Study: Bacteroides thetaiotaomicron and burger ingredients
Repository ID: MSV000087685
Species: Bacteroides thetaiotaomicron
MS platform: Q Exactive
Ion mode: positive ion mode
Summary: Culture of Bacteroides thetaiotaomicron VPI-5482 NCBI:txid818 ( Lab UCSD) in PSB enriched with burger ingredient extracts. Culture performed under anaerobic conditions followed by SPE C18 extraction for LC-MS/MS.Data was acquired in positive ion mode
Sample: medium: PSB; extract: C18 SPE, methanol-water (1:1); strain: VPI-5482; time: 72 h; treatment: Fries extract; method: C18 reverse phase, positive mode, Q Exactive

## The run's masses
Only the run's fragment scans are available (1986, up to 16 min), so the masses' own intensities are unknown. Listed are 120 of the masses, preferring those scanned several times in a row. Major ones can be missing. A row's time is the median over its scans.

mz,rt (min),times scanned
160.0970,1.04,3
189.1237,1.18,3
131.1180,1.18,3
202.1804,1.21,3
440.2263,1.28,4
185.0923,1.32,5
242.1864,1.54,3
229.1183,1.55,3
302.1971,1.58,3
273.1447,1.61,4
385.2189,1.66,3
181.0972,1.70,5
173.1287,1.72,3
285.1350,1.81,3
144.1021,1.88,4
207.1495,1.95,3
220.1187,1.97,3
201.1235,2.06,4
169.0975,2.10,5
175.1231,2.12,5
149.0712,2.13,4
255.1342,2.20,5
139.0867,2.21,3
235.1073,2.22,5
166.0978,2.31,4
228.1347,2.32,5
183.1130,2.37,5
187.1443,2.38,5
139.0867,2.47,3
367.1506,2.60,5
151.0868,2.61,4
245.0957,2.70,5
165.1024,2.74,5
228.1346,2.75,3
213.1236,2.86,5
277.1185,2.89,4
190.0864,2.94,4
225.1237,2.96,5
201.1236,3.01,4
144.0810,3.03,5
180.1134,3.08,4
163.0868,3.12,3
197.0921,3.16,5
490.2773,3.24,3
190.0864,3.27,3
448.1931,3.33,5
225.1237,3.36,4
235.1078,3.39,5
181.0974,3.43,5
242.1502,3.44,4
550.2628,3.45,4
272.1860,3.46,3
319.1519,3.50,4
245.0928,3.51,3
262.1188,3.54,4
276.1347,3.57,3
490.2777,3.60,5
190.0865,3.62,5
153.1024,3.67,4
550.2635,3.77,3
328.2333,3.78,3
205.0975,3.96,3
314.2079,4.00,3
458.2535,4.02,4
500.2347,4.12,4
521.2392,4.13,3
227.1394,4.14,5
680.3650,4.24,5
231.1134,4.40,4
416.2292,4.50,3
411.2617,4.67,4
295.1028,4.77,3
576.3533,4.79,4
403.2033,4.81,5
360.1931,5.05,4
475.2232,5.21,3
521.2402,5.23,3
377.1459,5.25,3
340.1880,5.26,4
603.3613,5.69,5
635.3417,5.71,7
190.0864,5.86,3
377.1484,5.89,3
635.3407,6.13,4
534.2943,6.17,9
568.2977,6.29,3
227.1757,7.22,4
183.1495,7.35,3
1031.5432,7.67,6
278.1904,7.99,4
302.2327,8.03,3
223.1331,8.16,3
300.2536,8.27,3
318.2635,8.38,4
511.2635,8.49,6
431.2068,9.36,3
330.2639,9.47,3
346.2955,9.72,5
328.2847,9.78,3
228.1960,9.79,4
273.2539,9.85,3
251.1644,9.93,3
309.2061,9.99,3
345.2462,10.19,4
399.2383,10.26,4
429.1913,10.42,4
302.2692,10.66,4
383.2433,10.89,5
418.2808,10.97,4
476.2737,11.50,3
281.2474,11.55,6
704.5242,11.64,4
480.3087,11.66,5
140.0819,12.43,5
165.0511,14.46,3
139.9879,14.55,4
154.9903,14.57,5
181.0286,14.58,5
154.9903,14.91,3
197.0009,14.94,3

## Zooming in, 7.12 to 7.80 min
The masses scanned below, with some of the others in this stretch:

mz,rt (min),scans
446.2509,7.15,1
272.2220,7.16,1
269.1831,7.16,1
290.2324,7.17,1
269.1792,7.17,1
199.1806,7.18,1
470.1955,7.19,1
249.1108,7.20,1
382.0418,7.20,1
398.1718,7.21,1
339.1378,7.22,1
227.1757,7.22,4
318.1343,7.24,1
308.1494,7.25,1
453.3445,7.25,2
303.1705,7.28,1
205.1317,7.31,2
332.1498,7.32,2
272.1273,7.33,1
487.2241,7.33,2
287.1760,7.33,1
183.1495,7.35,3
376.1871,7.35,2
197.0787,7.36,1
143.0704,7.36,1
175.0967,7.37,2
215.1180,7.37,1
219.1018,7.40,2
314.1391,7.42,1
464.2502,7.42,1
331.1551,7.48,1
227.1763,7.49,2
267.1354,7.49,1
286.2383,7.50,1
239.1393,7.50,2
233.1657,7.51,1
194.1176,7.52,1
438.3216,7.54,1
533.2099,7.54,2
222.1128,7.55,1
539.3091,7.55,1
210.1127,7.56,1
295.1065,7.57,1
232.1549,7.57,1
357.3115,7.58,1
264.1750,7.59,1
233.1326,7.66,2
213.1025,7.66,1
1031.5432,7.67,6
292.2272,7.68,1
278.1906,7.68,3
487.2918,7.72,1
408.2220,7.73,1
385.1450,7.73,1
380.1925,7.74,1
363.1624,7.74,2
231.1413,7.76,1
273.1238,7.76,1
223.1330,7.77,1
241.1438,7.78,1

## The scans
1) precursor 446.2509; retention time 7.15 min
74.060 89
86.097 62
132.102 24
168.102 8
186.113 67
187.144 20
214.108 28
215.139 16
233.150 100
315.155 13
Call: Likely formula C20H35N3O8 ([M+H]+, ion C20H36N3O8+). Estimated probability 0.99.
Possible structures for C20H35N3O8 [M+H]+ (probability):
- CCC(C)C(NC(=O)C(NC(=O)C(NC(=O)CCC(=O)O)C(C)CC)C(C)O)C(=O)O (in silico) 0.17
- not listed 0.83
Assigned peaks:
- 315.155 C14H23N2O6+
- 233.150 C10H21N2O4+
- 215.139 C10H19N2O3+
- 214.108 C10H16NO4+
- 187.144 C9H19N2O2+
- 186.113 C9H16NO3+
- 168.102 C9H14NO2+
- 132.102 C6H14NO2+
- 86.097 C5H12N+
- 74.060 C3H8NO+

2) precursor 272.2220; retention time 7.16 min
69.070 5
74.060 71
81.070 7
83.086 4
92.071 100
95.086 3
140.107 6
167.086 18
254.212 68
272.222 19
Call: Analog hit: 3-hydroxylauroyl homoserine | CCCCCCCCCC(O)CC(=O)NC(CCO)C(=O)O | [M+H-H2O]+ | delta -27.9949 | -CO. Ion formula C15H30NO3+. Treat the relationship as a lead only.
Assigned peaks:
- 272.222 C15H30NO3+ (precursor)
- 254.212 C15H28NO2+
- 95.086 C7H11+
- 92.071 C3H10NO2+
- 83.086 C6H11+
- 81.070 C6H9+
- 74.060 C3H8NO+
- 69.070 C5H9+

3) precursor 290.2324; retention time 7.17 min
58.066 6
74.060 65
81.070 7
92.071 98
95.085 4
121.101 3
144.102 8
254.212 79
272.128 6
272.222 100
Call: Likely formula C15H31NO4 ([M+H]+, ion C15H32NO4+). Estimated probability 0.94.
Assigned peaks:
- 272.222 C15H30NO3+
- 254.212 C15H28NO2+
- 144.102 C7H14NO2+
- 95.085 C7H11+
- 92.071 C3H10NO2+
- 81.070 C6H9+
- 74.060 C3H8NO+
- 58.066 C3H8N+

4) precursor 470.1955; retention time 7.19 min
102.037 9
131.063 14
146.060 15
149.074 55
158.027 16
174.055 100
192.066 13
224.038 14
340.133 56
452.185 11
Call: Losses from the precursor: H2O to 452.185. Candidate ion formulas, none certain: C21H32N3O7S+, score 0.61. If right, neutral C21H31N3O7S, [M+H]+. Under C21H32N3O7S+: fragment formulas: 452.185 C21H30N3O6S+, 340.133 C15H22N3O4S+, 224.038 C10H10NO3S+, 192.066 C10H10NO3+, 174.055 C10H8NO2+, 158.027 C6H8NO2S+, 149.074 C5H13N2OS+, 146.060 C9H8NO+, 131.063 C5H11N2S+, 102.037 C4H8NS+. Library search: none.

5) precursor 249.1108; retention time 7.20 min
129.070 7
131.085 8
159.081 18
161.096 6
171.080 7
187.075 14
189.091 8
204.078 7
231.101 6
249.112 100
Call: The ion is C14H17O4+. Estimated probability 1.00.
Assigned peaks:
- 249.112 C14H17O4+ (precursor)
- 231.101 C14H15O3+
- 204.078 C12H12O3+•
- 189.091 C12H13O2+
- 187.075 C12H11O2+
- 171.080 C12H11O+
- 161.096 C11H13O+
- 159.081 C11H11O+
- 131.085 C10H11+
- 129.070 C10H9+

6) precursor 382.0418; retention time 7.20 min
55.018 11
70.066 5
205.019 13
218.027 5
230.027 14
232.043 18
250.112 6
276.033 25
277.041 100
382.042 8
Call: Small ions: 55.018 C3H3O+. Candidate ion formulas, none certain: C16H16NO6S2+, score 0.47. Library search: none.

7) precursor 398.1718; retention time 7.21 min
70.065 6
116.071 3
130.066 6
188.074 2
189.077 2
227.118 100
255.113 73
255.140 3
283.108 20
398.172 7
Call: Likely formula C21H23N3O5 ([M+H]+, ion C21H24N3O5+). Estimated probability 0.95. Class: Carboxylic acids and derivatives.
Assigned peaks:
- 398.172 C21H24N3O5+ (precursor)
- 283.108 C16H15N2O3+
- 255.113 C15H15N2O2+
- 227.118 C14H15N2O+
- 130.066 C9H8N+
- 70.065 C4H8N+

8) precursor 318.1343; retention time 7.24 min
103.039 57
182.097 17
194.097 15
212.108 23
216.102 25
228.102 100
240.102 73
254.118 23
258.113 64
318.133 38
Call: Likely formula C17H19NO5 ([M+H]+, ion C17H20NO5+). Estimated probability 0.91.
Assigned peaks:
- 318.133 C17H20NO5+ (precursor)
- 258.113 C15H16NO3+
- 254.118 C16H16NO2+
- 240.102 C15H14NO2+
- 228.102 C14H14NO2+
- 216.102 C13H14NO2+
- 212.108 C14H14NO+
- 194.097 C14H12N+
- 182.097 C13H12N+
- 103.039 C4H7O3+

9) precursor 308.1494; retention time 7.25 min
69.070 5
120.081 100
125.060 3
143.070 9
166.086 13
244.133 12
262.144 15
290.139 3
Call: Likely formula C16H21NO5 ([M+H]+, ion C16H22NO5+). Estimated probability 1.00.
Possible structures for C16H21NO5 [M+H]+ (probability):
- 7-[[(1S)-1-carboxy-2-phenylethyl]amino]-7-oxoheptanoic acid, O=C(O)CCCCCC(=O)NC(Cc1ccccc1)C(=O)O (in silico) 0.23
- not listed 0.77
Assigned peaks:
- 262.144 C15H20NO3+
- 244.133 C15H18NO2+
- 166.086 C9H12NO2+
- 143.070 C7H11O3+
- 120.081 C8H10N+
- 69.070 C5H9+

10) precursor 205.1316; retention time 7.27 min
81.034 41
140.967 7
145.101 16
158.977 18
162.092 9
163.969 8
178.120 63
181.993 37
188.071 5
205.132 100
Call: The ion is C10H18N2NaO+. Another ion of the same compound would help confirm this. Estimated probability 0.98.
Assigned peaks:
- 205.132 C10H18N2NaO+ (precursor)
- 178.120 C9H17NNaO+
- 81.034 C5H5O+

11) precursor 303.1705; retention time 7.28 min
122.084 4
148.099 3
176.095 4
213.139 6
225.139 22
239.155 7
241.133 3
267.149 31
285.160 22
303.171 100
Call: Likely formula C17H22N2O3 ([M+H]+, ion C17H23N2O3+). Estimated probability 0.99.
Assigned peaks:
- 303.171 C17H23N2O3+ (precursor)
- 285.160 C17H21N2O2+
- 267.149 C17H19N2O+
- 241.133 C15H17N2O+
- 239.155 C16H19N2+
- 225.139 C15H17N2+
- 213.139 C14H17N2+
- 176.095 C10H12N2O+•
- 122.084 C7H10N2+•

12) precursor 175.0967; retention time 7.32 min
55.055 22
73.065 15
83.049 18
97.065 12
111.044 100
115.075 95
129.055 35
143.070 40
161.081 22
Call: Likely Dimethyl adipate, COC(=O)CCCCC(=O)OC (C8H14O4, [M+H]+). Estimated probability 0.76.
Possible structures for C8H14O4 [M+H]+ (probability):
- Dimethyl adipate, COC(=O)CCCCC(=O)OC 0.76
- not listed 0.24
Assigned peaks:
- 161.081 C7H13O4+
- 143.070 C7H11O3+
- 129.055 C6H9O3+
- 115.075 C6H11O2+ (piece *CCCCC(=O)OC)
- 111.044 C6H7O2+
- 97.065 C6H9O+
- 83.049 C5H7O+
- 73.065 C4H9O+
- 55.055 C4H7+

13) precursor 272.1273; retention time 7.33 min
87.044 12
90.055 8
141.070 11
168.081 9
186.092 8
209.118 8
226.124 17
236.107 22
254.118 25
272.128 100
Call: The ion is C16H18NO3+. Estimated probability 0.99.
Assigned peaks:
- 272.128 C16H18NO3+ (precursor)
- 254.118 C16H16NO2+
- 236.107 C16H14NO+
- 226.124 C15H16NO+
- 186.092 C12H12NO+
- 168.081 C12H10N+
- 141.070 C11H9+
- 90.055 C3H8NO2+
- 87.044 C4H7O2+

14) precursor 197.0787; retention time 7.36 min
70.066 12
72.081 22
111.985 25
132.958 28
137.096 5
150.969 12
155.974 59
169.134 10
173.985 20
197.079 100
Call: Comes out with scan 12, and the two masses fit one molecule, C8H14O4, as [M+H]+ there and [M+Na]+ here. Without that clue: No formula scored well. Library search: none.

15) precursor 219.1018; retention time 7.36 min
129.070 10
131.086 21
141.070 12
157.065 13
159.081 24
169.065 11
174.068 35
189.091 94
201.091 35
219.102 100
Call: The ion is C13H15O3+. Estimated probability 1.00.
Assigned peaks:
- 219.102 C13H15O3+ (precursor)
- 201.091 C13H13O2+
- 189.091 C12H13O2+
- 174.068 C11H10O2+•
- 169.065 C12H9O+
- 159.081 C11H11O+
- 157.065 C11H9O+
- 141.070 C11H9+
- 131.086 C10H11+
- 129.070 C10H9+

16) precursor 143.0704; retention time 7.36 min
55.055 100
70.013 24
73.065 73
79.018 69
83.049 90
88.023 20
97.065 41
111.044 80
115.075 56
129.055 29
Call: The ion is C7H11O3+. Possibly formed in the source. Estimated probability 1.00.
Assigned peaks:
- 129.055 C6H9O3+
- 115.075 C6H11O2+
- 111.044 C6H7O2+
- 97.065 C6H9O+
- 83.049 C5H7O+
- 79.018 C5H3O+
- 73.065 C4H9O+
- 55.055 C4H7+

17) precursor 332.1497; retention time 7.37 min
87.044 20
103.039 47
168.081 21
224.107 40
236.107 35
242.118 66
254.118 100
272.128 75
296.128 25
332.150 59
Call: Likely formula C18H21NO5 ([M+H]+, ion C18H22NO5+). Estimated probability 0.92.
Assigned peaks:
- 332.150 C18H22NO5+ (precursor)
- 296.128 C18H18NO3+
- 272.128 C16H18NO3+
- 254.118 C16H16NO2+
- 242.118 C15H16NO2+
- 236.107 C16H14NO+
- 224.107 C15H14NO+
- 168.081 C12H10N+
- 103.039 C4H7O3+
- 87.044 C4H7O2+

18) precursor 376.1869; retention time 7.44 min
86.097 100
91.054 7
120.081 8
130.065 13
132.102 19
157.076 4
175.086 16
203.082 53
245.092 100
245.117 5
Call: Tentatively CC(C)CC(NC(=O)CC1NC(=O)C(Cc2ccccc2)NC1=O)C(=O)O or a related isomer (C19H25N3O5, [M+H]+). Estimated probability 0.51. Class: Carboxylic acids and derivatives.
Possible structures for C19H25N3O5 [M+H]+ (probability):
- CC(C)CC(NC(=O)CC1NC(=O)C(Cc2ccccc2)NC1=O)C(=O)O 0.24
- CCC(C)C(NC(=O)CC1NC(=O)C(Cc2ccccc2)NC1=O)C(=O)O 0.14
- not listed 0.62
Assigned peaks:
- 245.117 C15H17O3+
- 245.092 C13H13N2O3+
- 203.082 C11H11N2O2+
- 175.086 C10H11N2O+
- 157.076 C10H9N2+
- 132.102 C6H14NO2+
- 130.065 C9H8N+
- 120.081 C8H10N+
- 91.054 C7H7+
- 86.097 C5H12N+

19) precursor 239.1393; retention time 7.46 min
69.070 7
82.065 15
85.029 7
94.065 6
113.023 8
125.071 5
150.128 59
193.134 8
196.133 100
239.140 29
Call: Tentative composition C12H19N2O3+. Another ion of the same compound would help confirm this. Estimated probability 0.62.
Assigned peaks:
- 239.140 C12H19N2O3+ (precursor)
- 196.133 C11H18NO2+
- 193.134 C11H17N2O+
- 150.128 C10H16N+
- 125.071 C6H9N2O+
- 113.023 C5H5O3+
- 94.065 C6H8N+
- 85.029 C4H5O2+
- 82.065 C5H8N+
- 69.070 C5H9+

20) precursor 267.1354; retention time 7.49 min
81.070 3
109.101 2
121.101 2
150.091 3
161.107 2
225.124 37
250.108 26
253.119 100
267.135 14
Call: Tentative composition C13H19N2O4+. Estimated probability 0.50.
Assigned peaks:
- 267.135 C13H19N2O4+ (precursor)
- 253.119 C12H17N2O4+
- 250.108 C13H16NO4+
- 225.124 C11H17N2O3+

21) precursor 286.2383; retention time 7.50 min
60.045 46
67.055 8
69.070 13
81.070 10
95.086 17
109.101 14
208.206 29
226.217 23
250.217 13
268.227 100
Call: Likely formula C16H31NO3 ([M+H]+, ion C16H32NO3+). Estimated probability 0.70.
Assigned peaks:
- 268.227 C16H30NO2+
- 250.217 C16H28NO+
- 226.217 C14H28NO+
- 208.206 C14H26N+
- 109.101 C8H13+
- 95.086 C7H11+
- 81.070 C6H9+
- 69.070 C5H9+
- 67.055 C5H7+
- 60.045 C2H6NO+

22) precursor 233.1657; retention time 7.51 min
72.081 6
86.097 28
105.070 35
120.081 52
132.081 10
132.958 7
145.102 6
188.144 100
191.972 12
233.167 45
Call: The ion is C14H21N2O+. Estimated probability 0.99.
Assigned peaks:
- 233.167 C14H21N2O+ (precursor)
- 188.144 C13H18N+
- 145.102 C11H13+
- 132.081 C9H10N+
- 120.081 C8H10N+
- 105.070 C8H9+
- 86.097 C5H12N+
- 72.081 C4H10N+

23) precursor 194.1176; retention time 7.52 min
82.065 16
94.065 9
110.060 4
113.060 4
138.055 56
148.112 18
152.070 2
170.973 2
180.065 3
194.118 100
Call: The ion is C11H16NO2+. Possibly formed in the source. Estimated probability 1.00.
Assigned peaks:
- 194.118 C11H16NO2+ (precursor)
- 152.070 C8H10NO2+
- 148.112 C10H14N+
- 138.055 C7H8NO2+
- 113.060 C6H9O2+
- 110.060 C6H8NO+
- 94.065 C6H8N+
- 82.065 C5H8N+

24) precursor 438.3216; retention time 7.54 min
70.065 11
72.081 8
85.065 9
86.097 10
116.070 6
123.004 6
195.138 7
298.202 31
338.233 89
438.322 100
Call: Level 4: C25H44NO5+.
Assigned peaks:
- 438.322 C25H44NO5+ (precursor)
- 338.233 C19H32NO4+
- 298.202 C16H28NO4+
- 195.138 C12H19O2+
- 116.070 C5H10NO2+
- 86.097 C5H12N+
- 85.065 C5H9O+
- 72.081 C4H10N+
- 70.065 C4H8N+

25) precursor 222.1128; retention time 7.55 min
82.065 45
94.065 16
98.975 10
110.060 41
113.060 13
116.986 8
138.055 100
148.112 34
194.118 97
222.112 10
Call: Likely formula C12H15NO3 ([M+H]+, ion C12H16NO3+). Estimated probability 0.80.
Possible structures for C12H15NO3 [M+H]+ (probability):
- CCC(C)C1C(=O)OCc2ccc(C=O)n21 0.42
- Cc1ccc(C=O)n1C1C(=O)OC(C)C1C (in silico) 0.03
- not listed 0.55
Assigned peaks:
- 222.112 C12H16NO3+ (precursor)
- 194.118 C11H16NO2+
- 148.112 C10H14N+
- 138.055 C7H8NO2+
- 113.060 C6H9O2+
- 110.060 C6H8NO+
- 94.065 C6H8N+
- 82.065 C5H8N+

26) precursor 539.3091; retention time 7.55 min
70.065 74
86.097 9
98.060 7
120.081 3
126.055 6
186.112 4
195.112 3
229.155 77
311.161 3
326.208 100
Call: Likely formula C26H42N4O8 ([M+H]+, ion C26H43N4O8+). Estimated probability 0.99. Class: Polypeptides.
Assigned peaks:
- 326.208 C16H28N3O4+
- 229.155 C11H21N2O3+
- 126.055 C6H8NO2+
- 98.060 C5H8NO+
- 86.097 C5H12N+
- 70.065 C4H8N+

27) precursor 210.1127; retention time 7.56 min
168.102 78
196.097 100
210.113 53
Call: Likely formula C11H15NO3 ([M+H]+, ion C11H16NO3+). Estimated probability 0.99.
Assigned peaks:
- 210.113 C11H16NO3+ (precursor)
- 196.097 C10H14NO3+
- 168.102 C9H14NO2+

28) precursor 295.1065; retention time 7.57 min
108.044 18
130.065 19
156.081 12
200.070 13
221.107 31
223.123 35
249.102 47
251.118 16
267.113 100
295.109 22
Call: Likely formula C17H14N2O3 ([M+H]+, ion C17H15N2O3+). Estimated probability 0.94.
Possible structures for C17H14N2O3 [M+H]+ (probability):
- O=Cc1ccc2n1C(Cc1c[nH]c3ccccc13)C(=O)OC2 0.18
- O=Cc1ccc2n1C(C(=O)O)Cc1c([nH]c3ccccc13)C2 (in silico) 0.04
- not listed 0.78
Assigned peaks:
- 295.109 C17H15N2O3+ (precursor)
- 267.113 C16H15N2O2+
- 251.118 C16H15N2O+
- 249.102 C16H13N2O+
- 223.123 C15H15N2+
- 221.107 C15H13N2+
- 200.070 C12H10NO2+
- 156.081 C11H10N+
- 130.065 C9H8N+
- 108.044 C6H6NO+

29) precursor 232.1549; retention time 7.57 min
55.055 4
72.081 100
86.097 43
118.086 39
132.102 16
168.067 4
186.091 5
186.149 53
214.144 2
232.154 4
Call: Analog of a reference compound (CCCC(NC(=O)CC)C(=O)O); mass difference +58.0419, +C3H6O. Formula C11H21NO4, [M+H]+. Treat the relationship as a lead only.
Assigned peaks:
- 232.154 C11H22NO4+ (precursor)
- 214.144 C11H20NO3+
- 186.149 C10H20NO2+
- 132.102 C6H14NO2+
- 118.086 C5H12NO2+
- 86.097 C5H12N+
- 72.081 C4H10N+
- 55.055 C4H7+

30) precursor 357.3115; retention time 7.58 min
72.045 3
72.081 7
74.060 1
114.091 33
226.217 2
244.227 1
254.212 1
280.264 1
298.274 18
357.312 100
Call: The ion is C20H41N2O3+. Estimated probability 0.99.
Possible structures for C20H40N2O3 [M+H]+ (probability):
- CC(=O)NCCCCNCCCCCCCCCCCCCC(=O)O (in silico) 0.13
- not listed 0.87
Assigned peaks:
- 357.312 C20H41N2O3+ (precursor)
- 298.274 C18H36NO2+
- 226.217 C14H28NO+
- 114.091 C6H12NO+
- 72.081 C4H10N+
- 72.045 C3H6NO+

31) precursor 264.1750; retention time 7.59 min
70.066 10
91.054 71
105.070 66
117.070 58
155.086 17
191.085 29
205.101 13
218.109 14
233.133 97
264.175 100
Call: Putatively Nortriptyline (C19H21N, [M+H]+): CNCCC=C1c2ccccc2CCc2ccccc21.
Assigned peaks:
- 264.175 C19H22N+ (precursor)
- 233.133 C18H17+
- 218.109 C17H14+•
- 205.101 C16H13+ (piece *C=C1c2ccccc2CCc2ccccc21)
- 191.085 C15H11+
- 155.086 C12H11+
- 117.070 C9H9+
- 105.070 C8H9+
- 91.054 C7H7+ benzyl/tropylium
- 70.066 C4H8N+

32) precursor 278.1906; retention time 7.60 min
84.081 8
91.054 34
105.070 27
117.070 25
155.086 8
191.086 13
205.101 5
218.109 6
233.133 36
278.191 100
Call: [M+H]+ of Amitriptyline (C20H23N); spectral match. CN(C)CCC=C1c2ccccc2CCc2ccccc21.
Assigned peaks:
- 278.191 C20H24N+ (precursor)
- 233.133 C18H17+
- 218.109 C17H14+•
- 205.101 C16H13+ (piece *C=C1c2ccccc2CCc2ccccc21)
- 191.086 C15H11+
- 155.086 C12H11+
- 117.070 C9H9+
- 105.070 C8H9+
- 91.054 C7H7+ benzyl/tropylium
- 84.081 C5H10N+

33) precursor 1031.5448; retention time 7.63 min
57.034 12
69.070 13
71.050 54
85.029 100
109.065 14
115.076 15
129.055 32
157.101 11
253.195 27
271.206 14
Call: The ion is C51H83O21+. Estimated probability 1.00.
Assigned peaks:
- 271.206 C19H27O+
- 253.195 C19H25+
- 157.101 C12H13+
- 129.055 C6H9O3+
- 115.076 C6H11O2+
- 109.065 C7H9O+
- 85.029 C4H5O2+
- 71.050 C4H7O+
- 69.070 C5H9+
- 57.034 C3H5O+

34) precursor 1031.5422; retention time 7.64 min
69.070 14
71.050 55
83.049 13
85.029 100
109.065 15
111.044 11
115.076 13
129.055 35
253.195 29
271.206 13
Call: The ion is C51H83O21+. Estimated probability 1.00.
Assigned peaks:
- 271.206 C19H27O+
- 253.195 C19H25+
- 129.055 C6H9O3+
- 115.076 C6H11O2+
- 111.044 C6H7O2+
- 109.065 C7H9O+
- 85.029 C4H5O2+
- 83.049 C5H7O+
- 71.050 C4H7O+
- 69.070 C5H9+

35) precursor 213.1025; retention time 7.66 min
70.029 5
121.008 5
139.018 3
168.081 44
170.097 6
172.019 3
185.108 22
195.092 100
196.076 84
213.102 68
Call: Likely formula C13H12N2O ([M+H]+, ion C13H13N2O+). Estimated probability 0.86.
Possible structures for C13H12N2O [M+H]+ (probability):
- 2-(1H-indol-3-yl)-2,3-dihydro-1H-pyridin-4-one, O=C1C=CNC(c2c[nH]c3ccccc23)C1 0.06
- 1-(4,9-dihydro-3H-pyrido[3,4-b]indol-1-yl)ethanone, CC(=O)C1=NCCc2c1[nH]c1ccccc21 0.04
- not listed 0.90
Assigned peaks:
- 213.102 C13H13N2O+ (precursor)
- 196.076 C13H10NO+
- 195.092 C13H11N2+
- 185.108 C12H13N2+
- 170.097 C12H12N+
- 168.081 C12H10N+
- 70.029 C3H4NO+

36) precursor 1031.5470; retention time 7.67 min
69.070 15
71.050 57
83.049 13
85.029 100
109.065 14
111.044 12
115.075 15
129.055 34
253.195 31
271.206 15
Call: The ion is C51H83O21+. Estimated probability 1.00.
Assigned peaks:
- 271.206 C19H27O+
- 253.195 C19H25+
- 129.055 C6H9O3+
- 115.075 C6H11O2+
- 111.044 C6H7O2+
- 109.065 C7H9O+
- 85.029 C4H5O2+
- 83.049 C5H7O+
- 71.050 C4H7O+
- 69.070 C5H9+

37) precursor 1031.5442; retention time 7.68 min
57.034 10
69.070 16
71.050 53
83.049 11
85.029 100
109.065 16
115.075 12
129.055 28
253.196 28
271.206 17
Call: The ion is C51H83O21+. Estimated probability 1.00.
Assigned peaks:
- 271.206 C19H27O+
- 253.196 C19H25+
- 129.055 C6H9O3+
- 115.075 C6H11O2+
- 109.065 C7H9O+
- 85.029 C4H5O2+
- 83.049 C5H7O+
- 71.050 C4H7O+
- 69.070 C5H9+
- 57.034 C3H5O+

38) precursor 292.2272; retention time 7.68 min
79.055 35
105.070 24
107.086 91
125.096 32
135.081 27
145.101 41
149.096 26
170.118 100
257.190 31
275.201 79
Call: A weak lead: FA 18:4;O amide, C18H29NO2, [M+H]+. Estimated probability 0.52.
Assigned peaks:
- 275.201 C18H27O2+
- 257.190 C18H25O+
- 170.118 C9H16NO2+
- 149.096 C10H13O+
- 145.101 C11H13+
- 135.081 C9H11O+
- 125.096 C8H13O+
- 107.086 C8H11+
- 105.070 C8H9+
- 79.055 C6H7+

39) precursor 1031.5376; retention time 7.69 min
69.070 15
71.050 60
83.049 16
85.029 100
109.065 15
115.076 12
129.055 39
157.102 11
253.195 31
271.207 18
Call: The ion is C51H83O21+. Estimated probability 1.00.
Assigned peaks:
- 271.207 C19H27O+
- 253.195 C19H25+
- 157.102 C12H13+
- 129.055 C6H9O3+
- 115.076 C6H11O2+
- 109.065 C7H9O+
- 85.029 C4H5O2+
- 83.049 C5H7O+
- 71.050 C4H7O+
- 69.070 C5H9+

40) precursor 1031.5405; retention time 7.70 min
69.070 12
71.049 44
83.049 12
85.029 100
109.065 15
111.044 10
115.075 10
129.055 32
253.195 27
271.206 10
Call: The ion is C51H83O21+. Estimated probability 1.00. Class: Steroids and steroid derivatives.
Assigned peaks:
- 271.206 C19H27O+
- 253.195 C19H25+
- 129.055 C6H9O3+
- 115.075 C6H11O2+
- 111.044 C6H7O2+
- 109.065 C7H9O+
- 85.029 C4H5O2+
- 83.049 C5H7O+
- 71.049 C4H7O+
- 69.070 C5H9+

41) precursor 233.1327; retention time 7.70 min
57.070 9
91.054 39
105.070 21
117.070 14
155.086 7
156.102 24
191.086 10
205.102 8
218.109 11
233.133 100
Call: The ion is C18H17+. Estimated probability 0.97.
Assigned peaks:
- 233.133 C18H17+ (precursor)
- 218.109 C17H14+•
- 205.102 C16H13+
- 191.086 C15H11+
- 155.086 C12H11+
- 117.070 C9H9+
- 105.070 C8H9+
- 91.054 C7H7+
- 57.070 C4H9+

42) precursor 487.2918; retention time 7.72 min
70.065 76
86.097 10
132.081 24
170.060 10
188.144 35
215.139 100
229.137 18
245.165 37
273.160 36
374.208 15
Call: Likely formula C26H38N4O5 ([M+H]+, ion C26H39N4O5+). Estimated probability 0.76.
Assigned peaks:
- 374.208 C20H28N3O4+
- 273.160 C16H21N2O2+
- 245.165 C15H21N2O+
- 215.139 C10H19N2O3+
- 188.144 C13H18N+
- 170.060 C11H8NO+
- 132.081 C9H10N+
- 86.097 C5H12N+
- 70.065 C4H8N+

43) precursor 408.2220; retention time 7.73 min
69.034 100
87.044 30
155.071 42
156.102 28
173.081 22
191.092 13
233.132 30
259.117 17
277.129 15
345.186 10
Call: Small ions: 155.071 C8H11O3+, 87.044 C4H7O2+, 69.034 C4H5O+. Candidate ion formulas, none certain: C18H34NO9+, score 0.16. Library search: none.

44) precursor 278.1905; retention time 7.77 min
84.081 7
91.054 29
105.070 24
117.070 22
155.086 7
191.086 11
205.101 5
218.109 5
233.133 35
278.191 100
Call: Neutral formula C20H23N ([M+H]+); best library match Amitriptyline, SMILES CN(C)CCC=C1c2ccccc2CCc2ccccc21.
Assigned peaks:
- 278.191 C20H24N+ (precursor)
- 233.133 C18H17+
- 218.109 C17H14+•
- 205.101 C16H13+ (piece *C=C1c2ccccc2CCc2ccccc21)
- 191.086 C15H11+
- 155.086 C12H11+
- 117.070 C9H9+
- 105.070 C8H9+
- 91.054 C7H7+ benzyl/tropylium
- 84.081 C5H10N+

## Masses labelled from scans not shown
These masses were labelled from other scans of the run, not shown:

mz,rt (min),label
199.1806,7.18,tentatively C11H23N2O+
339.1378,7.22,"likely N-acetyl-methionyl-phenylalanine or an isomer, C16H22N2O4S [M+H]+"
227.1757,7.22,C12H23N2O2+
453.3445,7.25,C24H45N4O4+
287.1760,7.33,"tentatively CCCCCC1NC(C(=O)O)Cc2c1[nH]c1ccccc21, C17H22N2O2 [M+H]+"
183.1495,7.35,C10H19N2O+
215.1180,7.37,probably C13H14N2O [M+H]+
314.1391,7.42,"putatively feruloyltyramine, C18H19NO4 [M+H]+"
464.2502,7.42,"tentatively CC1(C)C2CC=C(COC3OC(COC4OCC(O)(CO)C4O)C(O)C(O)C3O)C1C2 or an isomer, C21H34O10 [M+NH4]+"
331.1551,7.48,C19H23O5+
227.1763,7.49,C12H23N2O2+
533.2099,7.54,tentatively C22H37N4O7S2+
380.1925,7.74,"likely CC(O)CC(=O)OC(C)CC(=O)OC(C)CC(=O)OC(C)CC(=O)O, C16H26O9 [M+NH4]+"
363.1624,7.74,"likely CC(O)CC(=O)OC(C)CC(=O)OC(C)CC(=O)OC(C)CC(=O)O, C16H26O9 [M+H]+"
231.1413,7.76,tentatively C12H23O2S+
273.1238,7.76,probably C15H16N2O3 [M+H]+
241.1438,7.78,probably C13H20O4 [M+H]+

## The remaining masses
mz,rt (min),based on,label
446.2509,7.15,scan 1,probably C20H35N3O8 [M+H]+
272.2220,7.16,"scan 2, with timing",probably [M+H-H2O]+ of the molecule that gives 290.2324 (C15H31NO4)
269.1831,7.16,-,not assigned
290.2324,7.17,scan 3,probably C15H31NO4 [M+H]+
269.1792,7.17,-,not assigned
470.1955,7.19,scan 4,not assigned
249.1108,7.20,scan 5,C14H17O4+
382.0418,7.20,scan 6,not assigned
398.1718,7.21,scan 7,probably C21H23N3O5 [M+H]+
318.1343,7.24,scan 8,probably C17H19NO5 [M+H]+
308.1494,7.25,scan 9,probably C16H21NO5 [M+H]+
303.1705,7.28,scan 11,probably C17H22N2O3 [M+H]+
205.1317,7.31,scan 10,probably C10H18N2NaO+
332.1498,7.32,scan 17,probably C18H21NO5 [M+H]+
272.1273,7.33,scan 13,C16H18NO3+
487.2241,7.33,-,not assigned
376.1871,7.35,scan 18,"tentatively CC(C)CC(NC(=O)CC1NC(=O)C(Cc2ccccc2)NC1=O)C(=O)O or an isomer, C19H25N3O5 [M+H]+"
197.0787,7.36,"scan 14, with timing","probably [M+Na]+ of the molecule that gives 175.0967 (likely Dimethyl adipate), usually a lab contaminant"
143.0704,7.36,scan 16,C7H11O3+
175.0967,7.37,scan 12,"likely Dimethyl adipate, C8H14O4 [M+H]+, usually a lab contaminant"
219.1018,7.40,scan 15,C13H15O3+
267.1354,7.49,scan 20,tentatively C13H19N2O4+
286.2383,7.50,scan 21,probably C16H31NO3 [M+H]+
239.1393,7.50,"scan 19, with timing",probably [M+NH4]+ of the molecule that gives 222.1128 (C12H15NO3)
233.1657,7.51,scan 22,C14H21N2O+
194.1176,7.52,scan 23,C11H16NO2+
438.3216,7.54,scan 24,C25H44NO5+
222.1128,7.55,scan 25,probably C12H15NO3 [M+H]+
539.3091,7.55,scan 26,probably C26H42N4O8 [M+H]+
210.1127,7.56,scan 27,probably C11H15NO3 [M+H]+
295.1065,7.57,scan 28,probably C17H14N2O3 [M+H]+
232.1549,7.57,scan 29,probably C11H21NO4 [M+H]+
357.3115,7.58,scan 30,C20H41N2O3+
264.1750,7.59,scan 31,"putatively Nortriptyline, C19H21N [M+H]+"
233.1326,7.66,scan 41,C18H17+
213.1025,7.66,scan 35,probably C13H12N2O [M+H]+
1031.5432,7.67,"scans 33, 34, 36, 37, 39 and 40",C51H83O21+
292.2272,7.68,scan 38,"tentatively FA 18:4;O amide, C18H29NO2 [M+H]+"
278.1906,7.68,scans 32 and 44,"putatively Amitriptyline, C20H23N [M+H]+"
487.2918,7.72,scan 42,probably C26H38N4O5 [M+H]+
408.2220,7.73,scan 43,not assigned
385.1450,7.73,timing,probably [M+Na]+ of the molecule that gives 363.1624 (C16H26O9)
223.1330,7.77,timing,probably [M+H-H2O]+ of the molecule that gives 241.1438 (C13H20O4)

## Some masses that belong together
- At 7.17 min, 2 masses probably come from one molecule, C15H31NO4: 290.2324 [M+H]+ and 272.2220 [M+H-H2O]+.
- At 7.37 min, 2 masses probably come from one molecule, likely Dimethyl adipate (C8H14O4), usually a lab contaminant: 175.0967 [M+H]+ and 197.0787 [M+Na]+.
- At 7.55 min, 2 masses probably come from one molecule, C12H15NO3: 222.1128 [M+H]+ and 239.1393 [M+NH4]+.
- At 7.74 min, 2 masses probably come from one molecule, likely CC(O)CC(=O)OC(C)CC(=O)OC(C)CC(=O)OC(C)CC(=O)O (C16H26O9): 363.1624 [M+H]+ and 385.1450 [M+Na]+.
- At 7.78 min, 2 masses probably come from one molecule, C13H20O4: 241.1438 [M+H]+ and 223.1330 [M+H-H2O]+.